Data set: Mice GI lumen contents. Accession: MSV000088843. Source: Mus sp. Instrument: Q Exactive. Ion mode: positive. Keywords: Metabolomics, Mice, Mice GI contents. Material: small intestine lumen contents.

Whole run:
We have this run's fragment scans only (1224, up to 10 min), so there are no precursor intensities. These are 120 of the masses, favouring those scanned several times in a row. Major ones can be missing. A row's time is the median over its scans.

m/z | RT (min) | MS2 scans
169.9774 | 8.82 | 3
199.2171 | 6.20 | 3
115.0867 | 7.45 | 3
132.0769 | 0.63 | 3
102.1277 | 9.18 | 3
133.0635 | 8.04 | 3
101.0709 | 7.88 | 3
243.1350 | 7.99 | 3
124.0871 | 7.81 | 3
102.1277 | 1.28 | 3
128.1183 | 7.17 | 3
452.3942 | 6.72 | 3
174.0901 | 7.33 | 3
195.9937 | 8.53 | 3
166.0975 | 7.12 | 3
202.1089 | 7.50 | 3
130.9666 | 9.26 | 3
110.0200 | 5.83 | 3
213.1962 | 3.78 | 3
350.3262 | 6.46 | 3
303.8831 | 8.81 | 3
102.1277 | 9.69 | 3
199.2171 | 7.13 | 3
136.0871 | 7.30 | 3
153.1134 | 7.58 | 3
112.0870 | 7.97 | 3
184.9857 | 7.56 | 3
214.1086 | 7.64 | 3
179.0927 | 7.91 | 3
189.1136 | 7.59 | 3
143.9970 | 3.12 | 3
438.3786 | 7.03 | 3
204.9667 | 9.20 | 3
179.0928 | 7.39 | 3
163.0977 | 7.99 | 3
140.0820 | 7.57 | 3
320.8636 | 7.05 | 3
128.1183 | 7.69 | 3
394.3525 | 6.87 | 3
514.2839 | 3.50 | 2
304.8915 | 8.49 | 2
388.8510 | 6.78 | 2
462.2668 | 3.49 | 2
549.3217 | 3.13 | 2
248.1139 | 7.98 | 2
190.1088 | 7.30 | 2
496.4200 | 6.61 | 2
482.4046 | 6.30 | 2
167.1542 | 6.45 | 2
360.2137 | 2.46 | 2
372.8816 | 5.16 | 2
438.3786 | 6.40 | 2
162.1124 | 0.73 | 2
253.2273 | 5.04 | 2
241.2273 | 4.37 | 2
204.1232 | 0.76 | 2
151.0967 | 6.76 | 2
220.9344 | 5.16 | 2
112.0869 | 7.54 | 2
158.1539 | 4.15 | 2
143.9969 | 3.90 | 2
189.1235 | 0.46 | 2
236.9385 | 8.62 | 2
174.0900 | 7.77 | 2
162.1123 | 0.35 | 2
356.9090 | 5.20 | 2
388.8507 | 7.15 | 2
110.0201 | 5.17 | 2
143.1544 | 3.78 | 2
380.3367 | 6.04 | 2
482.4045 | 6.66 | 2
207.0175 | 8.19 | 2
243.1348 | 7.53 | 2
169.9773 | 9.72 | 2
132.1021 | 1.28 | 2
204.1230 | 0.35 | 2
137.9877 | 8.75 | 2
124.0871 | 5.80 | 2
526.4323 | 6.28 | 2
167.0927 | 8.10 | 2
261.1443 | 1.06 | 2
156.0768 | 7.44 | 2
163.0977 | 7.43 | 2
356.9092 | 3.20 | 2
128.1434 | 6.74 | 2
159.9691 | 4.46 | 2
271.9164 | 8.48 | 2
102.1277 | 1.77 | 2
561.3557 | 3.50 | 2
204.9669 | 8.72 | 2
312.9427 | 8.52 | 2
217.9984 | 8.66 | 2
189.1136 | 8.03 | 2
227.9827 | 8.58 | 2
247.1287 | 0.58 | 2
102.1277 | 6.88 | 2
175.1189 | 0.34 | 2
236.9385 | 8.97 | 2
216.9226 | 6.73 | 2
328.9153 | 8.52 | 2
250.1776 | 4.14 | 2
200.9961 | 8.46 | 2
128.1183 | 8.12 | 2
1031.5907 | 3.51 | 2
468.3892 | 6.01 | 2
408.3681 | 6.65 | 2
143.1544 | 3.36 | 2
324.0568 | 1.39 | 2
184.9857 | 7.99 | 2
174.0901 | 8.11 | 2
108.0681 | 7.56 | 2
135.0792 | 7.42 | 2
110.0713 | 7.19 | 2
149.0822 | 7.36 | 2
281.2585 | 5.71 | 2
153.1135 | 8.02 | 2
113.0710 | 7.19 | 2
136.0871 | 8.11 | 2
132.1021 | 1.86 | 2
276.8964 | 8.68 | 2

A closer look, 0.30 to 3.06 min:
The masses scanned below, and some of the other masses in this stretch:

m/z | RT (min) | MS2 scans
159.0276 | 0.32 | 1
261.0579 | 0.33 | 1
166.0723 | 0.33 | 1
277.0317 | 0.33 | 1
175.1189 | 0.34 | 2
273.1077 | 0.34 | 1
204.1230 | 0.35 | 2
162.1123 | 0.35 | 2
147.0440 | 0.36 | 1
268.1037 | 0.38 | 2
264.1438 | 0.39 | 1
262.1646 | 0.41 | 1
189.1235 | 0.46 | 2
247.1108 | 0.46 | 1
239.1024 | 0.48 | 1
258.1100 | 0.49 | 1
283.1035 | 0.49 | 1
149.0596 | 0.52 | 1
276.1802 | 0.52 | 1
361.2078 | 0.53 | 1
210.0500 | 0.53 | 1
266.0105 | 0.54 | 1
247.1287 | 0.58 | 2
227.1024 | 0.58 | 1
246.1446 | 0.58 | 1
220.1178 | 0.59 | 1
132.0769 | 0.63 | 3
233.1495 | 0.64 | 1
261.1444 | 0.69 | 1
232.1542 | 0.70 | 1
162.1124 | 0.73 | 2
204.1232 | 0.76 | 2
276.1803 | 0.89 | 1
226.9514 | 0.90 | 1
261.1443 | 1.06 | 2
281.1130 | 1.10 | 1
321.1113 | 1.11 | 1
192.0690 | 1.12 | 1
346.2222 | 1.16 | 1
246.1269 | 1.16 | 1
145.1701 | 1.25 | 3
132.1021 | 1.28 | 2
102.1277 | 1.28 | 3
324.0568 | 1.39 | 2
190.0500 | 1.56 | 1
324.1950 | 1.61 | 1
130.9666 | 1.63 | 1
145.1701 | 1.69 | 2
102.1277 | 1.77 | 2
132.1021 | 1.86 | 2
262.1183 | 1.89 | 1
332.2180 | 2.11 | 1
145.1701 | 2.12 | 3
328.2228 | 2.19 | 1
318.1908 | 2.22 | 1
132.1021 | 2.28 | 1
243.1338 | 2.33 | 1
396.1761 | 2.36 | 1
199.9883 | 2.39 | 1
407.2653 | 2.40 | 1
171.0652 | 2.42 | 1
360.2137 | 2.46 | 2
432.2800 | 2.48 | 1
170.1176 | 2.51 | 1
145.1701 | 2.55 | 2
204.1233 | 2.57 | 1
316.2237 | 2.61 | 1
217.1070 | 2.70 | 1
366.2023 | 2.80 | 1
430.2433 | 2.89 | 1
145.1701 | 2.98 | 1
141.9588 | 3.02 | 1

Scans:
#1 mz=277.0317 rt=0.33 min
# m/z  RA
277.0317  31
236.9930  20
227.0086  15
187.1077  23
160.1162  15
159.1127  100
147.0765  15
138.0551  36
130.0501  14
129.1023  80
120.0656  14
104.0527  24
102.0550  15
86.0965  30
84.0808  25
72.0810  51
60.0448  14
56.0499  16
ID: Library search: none. No formula scored well. Low-mass fragments fit 130.0501 C5H8NO3+, 120.0656 C4H10NO3+, 102.0550 C4H8NO2+, 72.0810 C4H10N+, 60.0448 C2H6NO+, 56.0499 C3H6N+.

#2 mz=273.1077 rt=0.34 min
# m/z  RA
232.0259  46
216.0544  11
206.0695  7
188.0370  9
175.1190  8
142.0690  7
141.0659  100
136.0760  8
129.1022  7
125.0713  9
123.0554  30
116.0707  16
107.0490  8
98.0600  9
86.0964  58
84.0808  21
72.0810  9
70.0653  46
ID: Tentative composition C11H17N2O6+. This ion alone may not settle the call. (p = 0.81).
Peak assignments: 70.0653 C4H8N+; 72.0810 C4H10N+; 84.0808 C5H10N+; 86.0964 C5H12N+; 98.0600 C5H8NO+; 107.0490 C7H7O+; 116.0707 C5H10NO2+; 123.0554 C6H7N2O+; 125.0713 C6H9N2O+; 129.1022 C6H13N2O+; 136.0760 C8H10NO+; 141.0659 C6H9N2O2+

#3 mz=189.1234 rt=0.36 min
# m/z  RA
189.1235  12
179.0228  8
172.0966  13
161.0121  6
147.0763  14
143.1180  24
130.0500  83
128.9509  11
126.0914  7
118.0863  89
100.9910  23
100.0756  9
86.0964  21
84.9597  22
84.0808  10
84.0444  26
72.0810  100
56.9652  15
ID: Likely formula C8H16N2O3 ([M+H]+, ion C8H17N2O3+). (p = 0.90).
Peak assignments: 72.0810 C4H10N+; 84.0444 C4H6NO+; 84.0808 C5H10N+; 86.0964 C5H12N+; 100.0756 C5H10NO+; 118.0863 C5H12NO2+; 126.0914 C7H12NO+; 130.0500 C5H8NO3+; 143.1180 C7H15N2O+; 147.0763 C5H11N2O3+; 172.0966 C8H14NO3+; 189.1235 C8H17N2O3+ (precursor)

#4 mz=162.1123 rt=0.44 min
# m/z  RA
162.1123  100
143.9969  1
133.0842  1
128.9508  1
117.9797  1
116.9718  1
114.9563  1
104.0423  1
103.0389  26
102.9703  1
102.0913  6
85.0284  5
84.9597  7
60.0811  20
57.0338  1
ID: Composition C7H16NO3+; not identified further. (p = 1.00). Likely class: Organonitrogen compounds.
Peak assignments: 60.0811 C3H10N+; 85.0284 C4H5O2+; 102.0913 C5H12NO+; 103.0389 C4H7O3+; 162.1123 C7H16NO3+ (precursor)

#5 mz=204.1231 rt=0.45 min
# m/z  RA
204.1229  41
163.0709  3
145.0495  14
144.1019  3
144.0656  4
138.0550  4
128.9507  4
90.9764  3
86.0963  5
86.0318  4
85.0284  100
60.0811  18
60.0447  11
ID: [M]+ of C9H18NO4. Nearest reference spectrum Acetylcarnitine, CC(=O)OC(CC(=O)O)C[N+](C)(C)C; the fit is partial, so an isomer is as likely. Lipid shorthand: CAR 2:0. (Lipids and lipid-like molecules / Fatty Acyls).
Peak assignments: 60.0811 C3H10N+; 85.0284 C4H5O2+; 144.1019 C7H14NO2+; 145.0495 C6H9O4+; 204.1229 C9H18NO4+ (precursor)

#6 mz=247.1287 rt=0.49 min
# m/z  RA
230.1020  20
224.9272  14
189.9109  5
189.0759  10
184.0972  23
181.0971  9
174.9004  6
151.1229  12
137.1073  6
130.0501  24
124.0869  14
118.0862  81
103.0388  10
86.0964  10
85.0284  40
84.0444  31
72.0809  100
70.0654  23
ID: Likely formula C10H18N2O5 ([M+H]+, ion C10H19N2O5+). (p = 0.88). Likely class: Carboxylic acids and derivatives.
Peak assignments: 70.0654 C4H8N+; 72.0809 C4H10N+; 84.0444 C4H6NO+; 85.0284 C4H5O2+; 86.0964 C5H12N+; 103.0388 C4H7O3+; 118.0862 C5H12NO2+; 130.0501 C5H8NO3+; 137.1073 C8H13N2+; 151.1229 C9H15N2+; 181.0971 C9H13N2O2+; 184.0972 C9H14NO3+; 189.0759 C8H13O5+; 230.1020 C10H16NO5+
Possible structures for C10H18N2O5 [M+H]+ (probability): gamma-glutamylvaline, CC(C)C(NC(=O)CCC(N)C(=O)O)C(=O)O, p=0.36; H-glu-val-oh, CC(C)C(NC(=O)C(N)CCC(=O)O)C(=O)O, p=0.05; 2-amino-5-[[(1S)-1-carboxybutyl]amino]-5-oxopentanoic acid, CCCC(NC(=O)CCC(N)C(=O)O)C(=O)O, p=0.05; something else, p=0.54

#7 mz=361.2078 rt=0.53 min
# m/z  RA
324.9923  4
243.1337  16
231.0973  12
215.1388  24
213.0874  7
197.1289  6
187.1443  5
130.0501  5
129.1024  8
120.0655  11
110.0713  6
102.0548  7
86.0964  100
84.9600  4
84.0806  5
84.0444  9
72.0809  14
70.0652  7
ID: Tentatively Leu-Gln-Thr, CC(C)CC(N)C(=O)NC(CCC(N)=O)C(=O)NC(C(=O)O)C(C)O or a related isomer (C15H28N4O6, [M+H]+). (p = 0.51).
Peak assignments: 70.0652 C4H8N+; 72.0809 C4H10N+; 84.0444 C4H6NO+; 84.0806 C5H10N+; 86.0964 C5H12N+; 102.0548 C4H8NO2+; 110.0713 C5H8N3+; 120.0655 C4H10NO3+; 129.1024 C6H13N2O+; 130.0501 C5H8NO3+; 187.1443 C9H19N2O2+; 197.1289 C10H17N2O2+; 213.0874 C9H13N2O4+; 215.1388 C10H19N2O3+; 231.0973 C9H15N2O5+; 243.1337 C11H19N2O4+
Possible structures for C15H28N4O6 [M+H]+ (probability): Leu-Gln-Thr, CC(C)CC(N)C(=O)NC(CCC(N)=O)C(=O)NC(C(=O)O)C(C)O, p=0.32; Leu-Thr-Gln, CC(C)CC(N)C(=O)NC(C(=O)NC(CCC(N)=O)C(=O)O)C(C)O, p=0.05; Ile-Gln-Thr, CCC(C)C(N)C(=O)NC(CCC(N)=O)C(=O)NC(C(=O)O)C(C)O, p=0.05; something else, p=0.58

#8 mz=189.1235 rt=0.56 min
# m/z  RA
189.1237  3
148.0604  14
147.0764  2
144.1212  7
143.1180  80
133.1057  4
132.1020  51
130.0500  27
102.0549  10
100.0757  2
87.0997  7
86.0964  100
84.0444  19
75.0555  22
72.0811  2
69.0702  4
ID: Likely formula C8H16N2O3 ([M+H]+, ion C8H17N2O3+). (p = 0.93). Likely class: Carboxylic acids and derivatives.
Peak assignments: 69.0702 C5H9+; 75.0555 C2H7N2O+; 84.0444 C4H6NO+; 86.0964 C5H12N+; 102.0549 C4H8NO2+; 130.0500 C5H8NO3+; 132.1020 C6H14NO2+; 143.1180 C7H15N2O+; 189.1237 C8H17N2O3+ (precursor)
Possible structures for C8H16N2O3 [M+H]+ (probability): Gly-Ile, CCC(C)C(NC(=O)CN)C(=O)O, p=0.15; Gly-Leu, CC(C)CC(NC(=O)CN)C(=O)O, p=0.12; something else, p=0.73

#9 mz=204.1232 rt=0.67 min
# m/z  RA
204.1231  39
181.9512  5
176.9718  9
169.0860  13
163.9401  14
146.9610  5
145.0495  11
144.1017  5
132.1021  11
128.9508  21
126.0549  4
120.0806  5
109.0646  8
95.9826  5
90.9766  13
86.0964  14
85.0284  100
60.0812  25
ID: Composition C9H18NO4+; not identified further. (p = 1.00).
Peak assignments: 60.0812 C3H10N+; 85.0284 C4H5O2+; 86.0964 C5H12N+; 109.0646 C7H9O+; 120.0806 C8H10N+; 126.0549 C6H8NO2+; 132.1021 C6H14NO2+; 144.1017 C7H14NO2+; 145.0495 C6H9O4+; 169.0860 C9H13O3+; 204.1231 C9H18NO4+ (precursor)

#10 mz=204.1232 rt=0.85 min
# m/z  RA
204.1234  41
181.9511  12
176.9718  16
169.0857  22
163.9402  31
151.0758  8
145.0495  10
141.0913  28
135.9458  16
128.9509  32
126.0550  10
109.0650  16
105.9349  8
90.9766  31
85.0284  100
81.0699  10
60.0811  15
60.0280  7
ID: Composition C9H18NO4+; not identified further. (p = 1.00).
Peak assignments: 60.0811 C3H10N+; 81.0699 C6H9+; 85.0284 C4H5O2+; 109.0650 C7H9O+; 126.0550 C6H8NO2+; 141.0913 C8H13O2+; 145.0495 C6H9O4+; 151.0758 C9H11O2+; 169.0857 C9H13O3+; 204.1234 C9H18NO4+ (precursor)
Possible structures for C9H18NO4 [M]+ (probability): Acetylcarnitine, CC(=O)OC(CC(=O)O)C[N+](C)(C)C, p=0.36; something else, p=0.64

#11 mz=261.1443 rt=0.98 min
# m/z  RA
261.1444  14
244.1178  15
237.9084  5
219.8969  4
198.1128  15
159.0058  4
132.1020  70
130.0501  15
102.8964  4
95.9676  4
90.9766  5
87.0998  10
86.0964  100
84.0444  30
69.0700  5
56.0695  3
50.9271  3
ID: [M+H]+ of gamma-Glutamylleucine (C11H20N2O5); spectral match. CC(C)CC(NC(=O)CCC(N)C(=O)O)C(=O)O Isomers are not excluded. Compound class: Organic acids and derivatives / Carboxylic acids and derivatives.
Peak assignments: 84.0444 C4H6NO+; 86.0964 C5H12N+; 130.0501 C5H8NO3+; 132.1020 C6H14NO2+; 198.1128 C10H16NO3+; 244.1178 C11H18NO5+; 261.1444 C11H21N2O5+ (precursor)

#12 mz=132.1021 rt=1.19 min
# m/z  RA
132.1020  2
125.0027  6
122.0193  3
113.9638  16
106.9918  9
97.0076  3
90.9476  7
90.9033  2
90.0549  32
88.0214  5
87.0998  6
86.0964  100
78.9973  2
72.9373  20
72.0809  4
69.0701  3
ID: Likely formula C6H13NO2 ([M+H]+, ion C6H14NO2+). (p = 0.97). Likely class: Carboxylic acids and derivatives.
Peak assignments: 72.0809 C4H10N+; 86.0964 C5H12N+; 90.0549 C3H8NO2+; 132.1020 C6H14NO2+ (precursor)
Possible structures for C6H13NO2 [M+H]+ (probability): Leucine, CC(C)CC(N)C(=O)O, p=0.28; Isoleucine, CCC(C)C(N)C(=O)O, p=0.12; Norleucine, CCCCC(N)C(=O)O, p=0.05; something else, p=0.55

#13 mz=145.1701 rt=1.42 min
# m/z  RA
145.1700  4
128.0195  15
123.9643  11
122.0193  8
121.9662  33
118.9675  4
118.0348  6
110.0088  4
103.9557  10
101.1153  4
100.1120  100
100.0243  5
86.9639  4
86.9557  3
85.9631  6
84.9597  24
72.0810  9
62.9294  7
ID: Likely formula C8H20N2 ([M+H]+, ion C8H21N2+). (p = 0.91). Likely class: Organonitrogen compounds.
Peak assignments: 72.0810 C4H10N+; 100.1120 C6H14N+; 145.1700 C8H21N2+ (precursor)
Possible structures for C8H20N2 [M+H]+ (probability): N,N'-diethylbutane-1,4-diamine, CCNCCCCNCC, p=0.27; something else, p=0.73

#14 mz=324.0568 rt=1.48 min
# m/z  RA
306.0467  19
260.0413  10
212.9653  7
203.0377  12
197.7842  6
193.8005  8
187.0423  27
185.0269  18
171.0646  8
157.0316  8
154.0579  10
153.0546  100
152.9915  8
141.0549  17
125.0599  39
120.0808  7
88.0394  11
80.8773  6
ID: Likely formula C11H17NO6S2 ([M+H]+, ion C11H18NO6S2+). (p = 0.77). Likely class: Carboxylic acids and derivatives.
Peak assignments: 88.0394 C3H6NO2+; 120.0808 C8H10N+; 125.0599 C7H9O2+; 141.0549 C7H9O3+; 153.0546 C8H9O3+; 157.0316 C7H9O2S+; 171.0646 C8H11O4+; 185.0269 C8H9O3S+; 187.0423 C8H11O3S+; 203.0377 C8H11O4S+; 260.0413 C10H14NO3S2+; 306.0467 C11H16NO5S2+
Possible structures for C11H17NO6S2 [M+H]+ (probability): NC(CSSCC(CC(=O)CCC=O)C(=O)O)C(=O)O (in silico), p=0.18; something else, p=0.82

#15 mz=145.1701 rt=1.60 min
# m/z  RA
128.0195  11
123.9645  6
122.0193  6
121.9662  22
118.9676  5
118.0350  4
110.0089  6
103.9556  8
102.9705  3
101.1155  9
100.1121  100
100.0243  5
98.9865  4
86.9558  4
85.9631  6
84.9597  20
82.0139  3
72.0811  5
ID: Likely formula C8H20N2 ([M+H]+, ion C8H21N2+). (p = 0.90). Likely class: Organonitrogen compounds.
Peak assignments: 72.0811 C4H10N+; 100.1121 C6H14N+
Possible structures for C8H20N2 [M+H]+ (probability): N,N'-diethylbutane-1,4-diamine, CCNCCCCNCC, p=0.27; something else, p=0.73

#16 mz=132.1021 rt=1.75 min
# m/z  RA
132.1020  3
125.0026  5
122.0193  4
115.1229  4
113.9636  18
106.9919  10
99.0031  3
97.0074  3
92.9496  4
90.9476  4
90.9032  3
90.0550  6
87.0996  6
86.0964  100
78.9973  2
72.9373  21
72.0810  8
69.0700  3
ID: Likely formula C6H13NO2 ([M+H]+, ion C6H14NO2+). (p = 0.99). Likely class: Carboxylic acids and derivatives.
Peak assignments: 72.0810 C4H10N+; 86.0964 C5H12N+; 90.0550 C3H8NO2+; 132.1020 C6H14NO2+ (precursor)
Possible structures for C6H13NO2 [M+H]+ (probability): Leucine, CC(C)CC(N)C(=O)O, p=0.29; Isoleucine, CCC(C)C(N)C(=O)O, p=0.12; Norleucine, CCCCC(N)C(=O)O, p=0.05; something else, p=0.54

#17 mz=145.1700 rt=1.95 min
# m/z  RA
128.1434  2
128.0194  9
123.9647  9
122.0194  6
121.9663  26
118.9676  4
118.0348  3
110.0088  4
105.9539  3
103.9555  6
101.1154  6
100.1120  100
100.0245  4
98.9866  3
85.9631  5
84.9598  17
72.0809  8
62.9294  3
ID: Likely formula C8H20N2 ([M+H]+, ion C8H21N2+). (p = 0.91). Likely class: Organonitrogen compounds.
Peak assignments: 72.0809 C4H10N+; 100.1120 C6H14N+
Possible structures for C8H20N2 [M+H]+ (probability): N,N'-diethylbutane-1,4-diamine, CCNCCCCNCC, p=0.27; something else, p=0.73

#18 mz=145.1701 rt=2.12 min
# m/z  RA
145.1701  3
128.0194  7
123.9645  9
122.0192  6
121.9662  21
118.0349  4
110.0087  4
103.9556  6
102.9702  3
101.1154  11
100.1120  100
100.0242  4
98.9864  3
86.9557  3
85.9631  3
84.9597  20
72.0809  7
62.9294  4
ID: Likely formula C8H20N2 ([M+H]+, ion C8H21N2+). (p = 0.91). Likely class: Organonitrogen compounds.
Peak assignments: 72.0809 C4H10N+; 100.1120 C6H14N+; 145.1701 C8H21N2+ (precursor)
Possible structures for C8H20N2 [M+H]+ (probability): N,N'-diethylbutane-1,4-diamine, CCNCCCCNCC, p=0.27; something else, p=0.73

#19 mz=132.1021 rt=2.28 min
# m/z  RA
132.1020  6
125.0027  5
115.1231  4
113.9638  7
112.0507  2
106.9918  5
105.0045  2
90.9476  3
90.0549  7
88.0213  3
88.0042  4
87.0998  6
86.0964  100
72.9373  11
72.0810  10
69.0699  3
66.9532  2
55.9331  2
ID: Likely formula C6H13NO2 ([M+H]+, ion C6H14NO2+). (p = 0.97). Likely class: Carboxylic acids and derivatives.
Peak assignments: 72.0810 C4H10N+; 86.0964 C5H12N+; 90.0549 C3H8NO2+; 132.1020 C6H14NO2+ (precursor)
Possible structures for C6H13NO2 [M+H]+ (probability): Leucine, CC(C)CC(N)C(=O)O, p=0.28; Isoleucine, CCC(C)C(N)C(=O)O, p=0.12; Norleucine, CCCCC(N)C(=O)O, p=0.05; something else, p=0.55

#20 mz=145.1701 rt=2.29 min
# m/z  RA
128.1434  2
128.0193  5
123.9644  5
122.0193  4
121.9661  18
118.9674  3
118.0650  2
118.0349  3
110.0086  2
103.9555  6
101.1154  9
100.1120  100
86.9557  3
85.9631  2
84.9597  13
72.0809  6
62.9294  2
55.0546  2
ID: Likely formula C8H20N2 ([M+H]+, ion C8H21N2+). (p = 0.92). Likely class: Organonitrogen compounds.
Peak assignments: 72.0809 C4H10N+; 100.1120 C6H14N+
Possible structures for C8H20N2 [M+H]+ (probability): N,N'-diethylbutane-1,4-diamine, CCNCCCCNCC, p=0.27; something else, p=0.73

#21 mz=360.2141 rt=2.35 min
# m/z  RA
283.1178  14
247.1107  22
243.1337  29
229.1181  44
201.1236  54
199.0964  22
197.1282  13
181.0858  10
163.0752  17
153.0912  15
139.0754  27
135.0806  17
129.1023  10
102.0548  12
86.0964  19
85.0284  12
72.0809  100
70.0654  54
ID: Tentative composition C16H30N3O6+. This scan alone may not settle the call. (p = 0.71).
Peak assignments: 70.0654 C4H8N+; 72.0809 C4H10N+; 85.0284 C4H5O2+; 86.0964 C5H12N+; 102.0548 C4H8NO2+; 129.1023 C6H13N2O+; 135.0806 C9H11O+; 139.0754 C8H11O2+; 153.0912 C9H13O2+; 163.0752 C10H11O2+; 181.0858 C10H13O3+; 197.1282 C10H17N2O2+; 199.0964 C10H15O4+; 201.1236 C9H17N2O3+; 229.1181 C10H17N2O4+; 243.1337 C11H19N2O4+

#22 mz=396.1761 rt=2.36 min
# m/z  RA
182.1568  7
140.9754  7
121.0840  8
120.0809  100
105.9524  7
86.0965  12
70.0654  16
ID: Tentatively Phe-Glu-Thr, CC(O)C(NC(=O)C(CCC(=O)O)NC(=O)C(N)Cc1ccccc1)C(=O)O or a related isomer (C18H25N3O7, [M+H]+). (p = 0.51).
Peak assignments: 70.0654 C4H8N+; 86.0965 C5H12N+; 120.0809 C8H10N+

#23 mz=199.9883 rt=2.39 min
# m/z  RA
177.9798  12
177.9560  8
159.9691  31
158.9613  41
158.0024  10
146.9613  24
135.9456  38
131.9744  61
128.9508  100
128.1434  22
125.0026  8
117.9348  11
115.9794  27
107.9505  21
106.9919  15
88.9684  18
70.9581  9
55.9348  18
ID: Reads as inorganic or metal-containing ion. (p = 0.80)

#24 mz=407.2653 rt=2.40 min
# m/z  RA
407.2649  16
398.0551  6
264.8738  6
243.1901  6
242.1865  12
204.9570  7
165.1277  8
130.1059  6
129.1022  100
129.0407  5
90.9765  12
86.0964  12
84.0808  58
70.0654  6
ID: Tentatively Ile-Lys-Phe, CCC(C)C(N)C(=O)NC(CCCCN)C(=O)NC(Cc1ccccc1)C(=O)O or a related isomer (C21H34N4O4, [M+H]+). (p = 0.57). Likely class: Polypeptides.
Peak assignments: 70.0654 C4H8N+; 84.0808 C5H10N+; 86.0964 C5H12N+; 129.1022 C6H13N2O+; 165.1277 C11H17O+; 242.1865 C12H24N3O2+; 407.2649 C21H35N4O4+ (precursor)

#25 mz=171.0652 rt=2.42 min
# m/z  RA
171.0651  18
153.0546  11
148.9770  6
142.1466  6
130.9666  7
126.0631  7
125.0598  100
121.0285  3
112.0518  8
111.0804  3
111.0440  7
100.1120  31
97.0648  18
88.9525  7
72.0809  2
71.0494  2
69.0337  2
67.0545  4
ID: Tentatively Penicillic acid, C=C(C)C(=O)C(=CC(=O)O)OC or a related isomer (C8H10O4, [M+H]+). (p = 0.53).
Peak assignments: 97.0648 C6H9O+; 111.0440 C6H7O2+; 125.0598 C7H9O2+; 153.0546 C8H9O3+; 171.0651 C8H11O4+ (precursor)
Possible structures for C8H10O4 [M+H]+ (probability): Penicillic acid, C=C(C)C(=O)C(=CC(=O)O)OC, p=0.36; 5-hydroxy-4-methoxy-5-prop-1-en-2-ylfuran-2-one, C=C(C)C1(O)OC(=O)C=C1OC, p=0.10; 2-methoxy-4-methyl-3-oxocyclopentene-1-carboxylic acid, COC1=C(C(=O)O)CC(C)C1=O, p=0.05; Aspersclerotiorone G, C=C(OC)C1(O)OC(=O)C=C1C, p=0.04; something else, p=0.45

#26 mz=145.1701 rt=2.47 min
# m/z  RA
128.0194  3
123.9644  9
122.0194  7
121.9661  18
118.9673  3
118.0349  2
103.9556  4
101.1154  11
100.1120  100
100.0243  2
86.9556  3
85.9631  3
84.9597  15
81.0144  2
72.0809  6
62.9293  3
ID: Likely formula C8H20N2 ([M+H]+, ion C8H21N2+). (p = 0.92). Likely class: Organonitrogen compounds.
Peak assignments: 72.0809 C4H10N+; 100.1120 C6H14N+
Possible structures for C8H20N2 [M+H]+ (probability): N,N'-diethylbutane-1,4-diamine, CCNCCCCNCC, p=0.27; something else, p=0.73

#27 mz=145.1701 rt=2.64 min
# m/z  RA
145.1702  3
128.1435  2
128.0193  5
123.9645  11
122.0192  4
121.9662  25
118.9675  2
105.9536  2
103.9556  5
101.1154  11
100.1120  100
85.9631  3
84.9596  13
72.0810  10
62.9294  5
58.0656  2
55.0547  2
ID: Likely formula C8H20N2 ([M+H]+, ion C8H21N2+). (p = 0.92). Likely class: Organonitrogen compounds.
Peak assignments: 72.0810 C4H10N+; 100.1120 C6H14N+; 145.1702 C8H21N2+ (precursor)
Possible structures for C8H20N2 [M+H]+ (probability): N,N'-diethylbutane-1,4-diamine, CCNCCCCNCC, p=0.27; something else, p=0.73

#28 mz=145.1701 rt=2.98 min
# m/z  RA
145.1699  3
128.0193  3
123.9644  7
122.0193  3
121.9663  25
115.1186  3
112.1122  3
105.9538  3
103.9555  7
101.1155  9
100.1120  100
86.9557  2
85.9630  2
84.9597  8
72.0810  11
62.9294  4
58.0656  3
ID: Likely formula C8H20N2 ([M+H]+, ion C8H21N2+). (p = 0.92). Likely class: Organonitrogen compounds.
Peak assignments: 72.0810 C4H10N+; 100.1120 C6H14N+; 145.1699 C8H21N2+ (precursor)
Possible structures for C8H20N2 [M+H]+ (probability): N,N'-diethylbutane-1,4-diamine, CCNCCCCNCC, p=0.27; something else, p=0.73

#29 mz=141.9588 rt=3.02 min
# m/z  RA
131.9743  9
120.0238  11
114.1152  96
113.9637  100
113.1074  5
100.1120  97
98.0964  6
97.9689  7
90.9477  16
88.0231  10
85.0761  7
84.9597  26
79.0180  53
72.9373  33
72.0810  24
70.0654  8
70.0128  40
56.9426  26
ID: Reads as inorganic or metal-containing ion. This scan alone may not settle the call. (p = 0.78)

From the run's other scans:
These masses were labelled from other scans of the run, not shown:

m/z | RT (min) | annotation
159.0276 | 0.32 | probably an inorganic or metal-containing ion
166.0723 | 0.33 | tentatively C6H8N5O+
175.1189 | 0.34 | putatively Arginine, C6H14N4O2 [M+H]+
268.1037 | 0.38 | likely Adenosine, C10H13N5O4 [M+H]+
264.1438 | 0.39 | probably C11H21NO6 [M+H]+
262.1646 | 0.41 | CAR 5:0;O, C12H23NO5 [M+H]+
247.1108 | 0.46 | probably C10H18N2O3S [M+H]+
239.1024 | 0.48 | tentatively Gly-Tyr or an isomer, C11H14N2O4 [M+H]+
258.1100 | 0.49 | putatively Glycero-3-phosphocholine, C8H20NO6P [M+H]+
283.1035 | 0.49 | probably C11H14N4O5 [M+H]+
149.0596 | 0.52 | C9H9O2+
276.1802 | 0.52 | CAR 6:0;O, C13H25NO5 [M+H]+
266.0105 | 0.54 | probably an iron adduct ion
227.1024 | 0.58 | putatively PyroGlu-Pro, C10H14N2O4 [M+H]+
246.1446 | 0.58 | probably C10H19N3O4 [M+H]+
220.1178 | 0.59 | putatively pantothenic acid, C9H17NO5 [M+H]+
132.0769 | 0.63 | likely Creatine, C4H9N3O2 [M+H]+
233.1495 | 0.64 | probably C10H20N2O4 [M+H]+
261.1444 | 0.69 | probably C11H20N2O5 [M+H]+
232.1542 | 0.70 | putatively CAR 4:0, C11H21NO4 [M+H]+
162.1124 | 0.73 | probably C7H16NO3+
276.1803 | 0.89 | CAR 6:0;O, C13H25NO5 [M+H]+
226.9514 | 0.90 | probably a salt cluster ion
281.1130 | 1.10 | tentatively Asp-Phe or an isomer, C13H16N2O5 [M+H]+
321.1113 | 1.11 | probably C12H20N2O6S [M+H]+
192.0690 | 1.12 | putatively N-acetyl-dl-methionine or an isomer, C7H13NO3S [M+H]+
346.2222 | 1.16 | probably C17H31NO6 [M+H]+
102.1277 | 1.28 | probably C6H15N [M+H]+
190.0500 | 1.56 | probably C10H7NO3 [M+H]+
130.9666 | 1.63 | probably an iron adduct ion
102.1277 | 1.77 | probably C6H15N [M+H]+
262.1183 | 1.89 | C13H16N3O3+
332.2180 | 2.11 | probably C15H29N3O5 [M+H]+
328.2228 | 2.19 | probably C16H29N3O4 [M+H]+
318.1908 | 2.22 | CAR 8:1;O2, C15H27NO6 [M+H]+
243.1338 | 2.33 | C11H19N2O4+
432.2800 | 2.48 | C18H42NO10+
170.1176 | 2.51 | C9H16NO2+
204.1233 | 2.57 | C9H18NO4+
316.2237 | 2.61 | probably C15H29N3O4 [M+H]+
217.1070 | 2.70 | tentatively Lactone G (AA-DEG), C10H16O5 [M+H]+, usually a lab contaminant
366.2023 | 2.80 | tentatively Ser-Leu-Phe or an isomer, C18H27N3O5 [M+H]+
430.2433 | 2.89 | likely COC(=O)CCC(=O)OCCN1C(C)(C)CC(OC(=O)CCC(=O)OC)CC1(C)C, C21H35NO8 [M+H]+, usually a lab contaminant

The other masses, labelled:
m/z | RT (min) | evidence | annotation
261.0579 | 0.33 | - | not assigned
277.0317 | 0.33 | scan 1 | not assigned
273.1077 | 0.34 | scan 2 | tentatively C11H17N2O6+
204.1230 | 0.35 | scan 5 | tentatively Acetylcarnitine or an isomer, C9H18NO4 [M]+
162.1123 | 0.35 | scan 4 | C7H16NO3+
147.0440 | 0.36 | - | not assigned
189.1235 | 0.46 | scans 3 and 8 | probably C8H16N2O3 [M+H]+
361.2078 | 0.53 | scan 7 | tentatively Leu-Gln-Thr or an isomer, C15H28N4O6 [M+H]+
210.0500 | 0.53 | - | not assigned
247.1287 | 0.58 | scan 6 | probably C10H18N2O5 [M+H]+
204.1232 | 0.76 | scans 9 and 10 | C9H18NO4+
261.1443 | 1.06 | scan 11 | putatively gamma-Glutamylleucine or an isomer, C11H20N2O5 [M+H]+
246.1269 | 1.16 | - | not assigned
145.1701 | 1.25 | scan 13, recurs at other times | probably C8H20N2 [M+H]+ (perhaps background, or a peak's tail)
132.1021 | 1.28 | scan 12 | probably C6H13NO2 [M+H]+
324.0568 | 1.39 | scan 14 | probably C11H17NO6S2 [M+H]+
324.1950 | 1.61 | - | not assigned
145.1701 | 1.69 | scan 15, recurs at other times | probably C8H20N2 [M+H]+ (perhaps background, or a peak's tail)
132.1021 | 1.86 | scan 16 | probably C6H13NO2 [M+H]+
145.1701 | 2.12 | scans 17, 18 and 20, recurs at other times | probably C8H20N2 [M+H]+ (perhaps background, or a peak's tail)
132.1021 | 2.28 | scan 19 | probably C6H13NO2 [M+H]+
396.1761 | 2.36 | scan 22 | tentatively Phe-Glu-Thr or an isomer, C18H25N3O7 [M+H]+
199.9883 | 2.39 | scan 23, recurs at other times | probably an inorganic or metal-containing ion (perhaps background, or a peak's tail)
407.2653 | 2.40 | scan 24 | tentatively Ile-Lys-Phe or an isomer, C21H34N4O4 [M+H]+
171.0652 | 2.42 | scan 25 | tentatively Penicillic acid or an isomer, C8H10O4 [M+H]+
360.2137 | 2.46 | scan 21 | tentatively C16H30N3O6+
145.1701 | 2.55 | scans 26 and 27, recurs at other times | probably C8H20N2 [M+H]+ (perhaps background, or a peak's tail)
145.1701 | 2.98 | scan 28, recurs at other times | probably C8H20N2 [M+H]+ (perhaps background, or a peak's tail)
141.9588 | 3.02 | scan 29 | probably an inorganic or metal-containing ion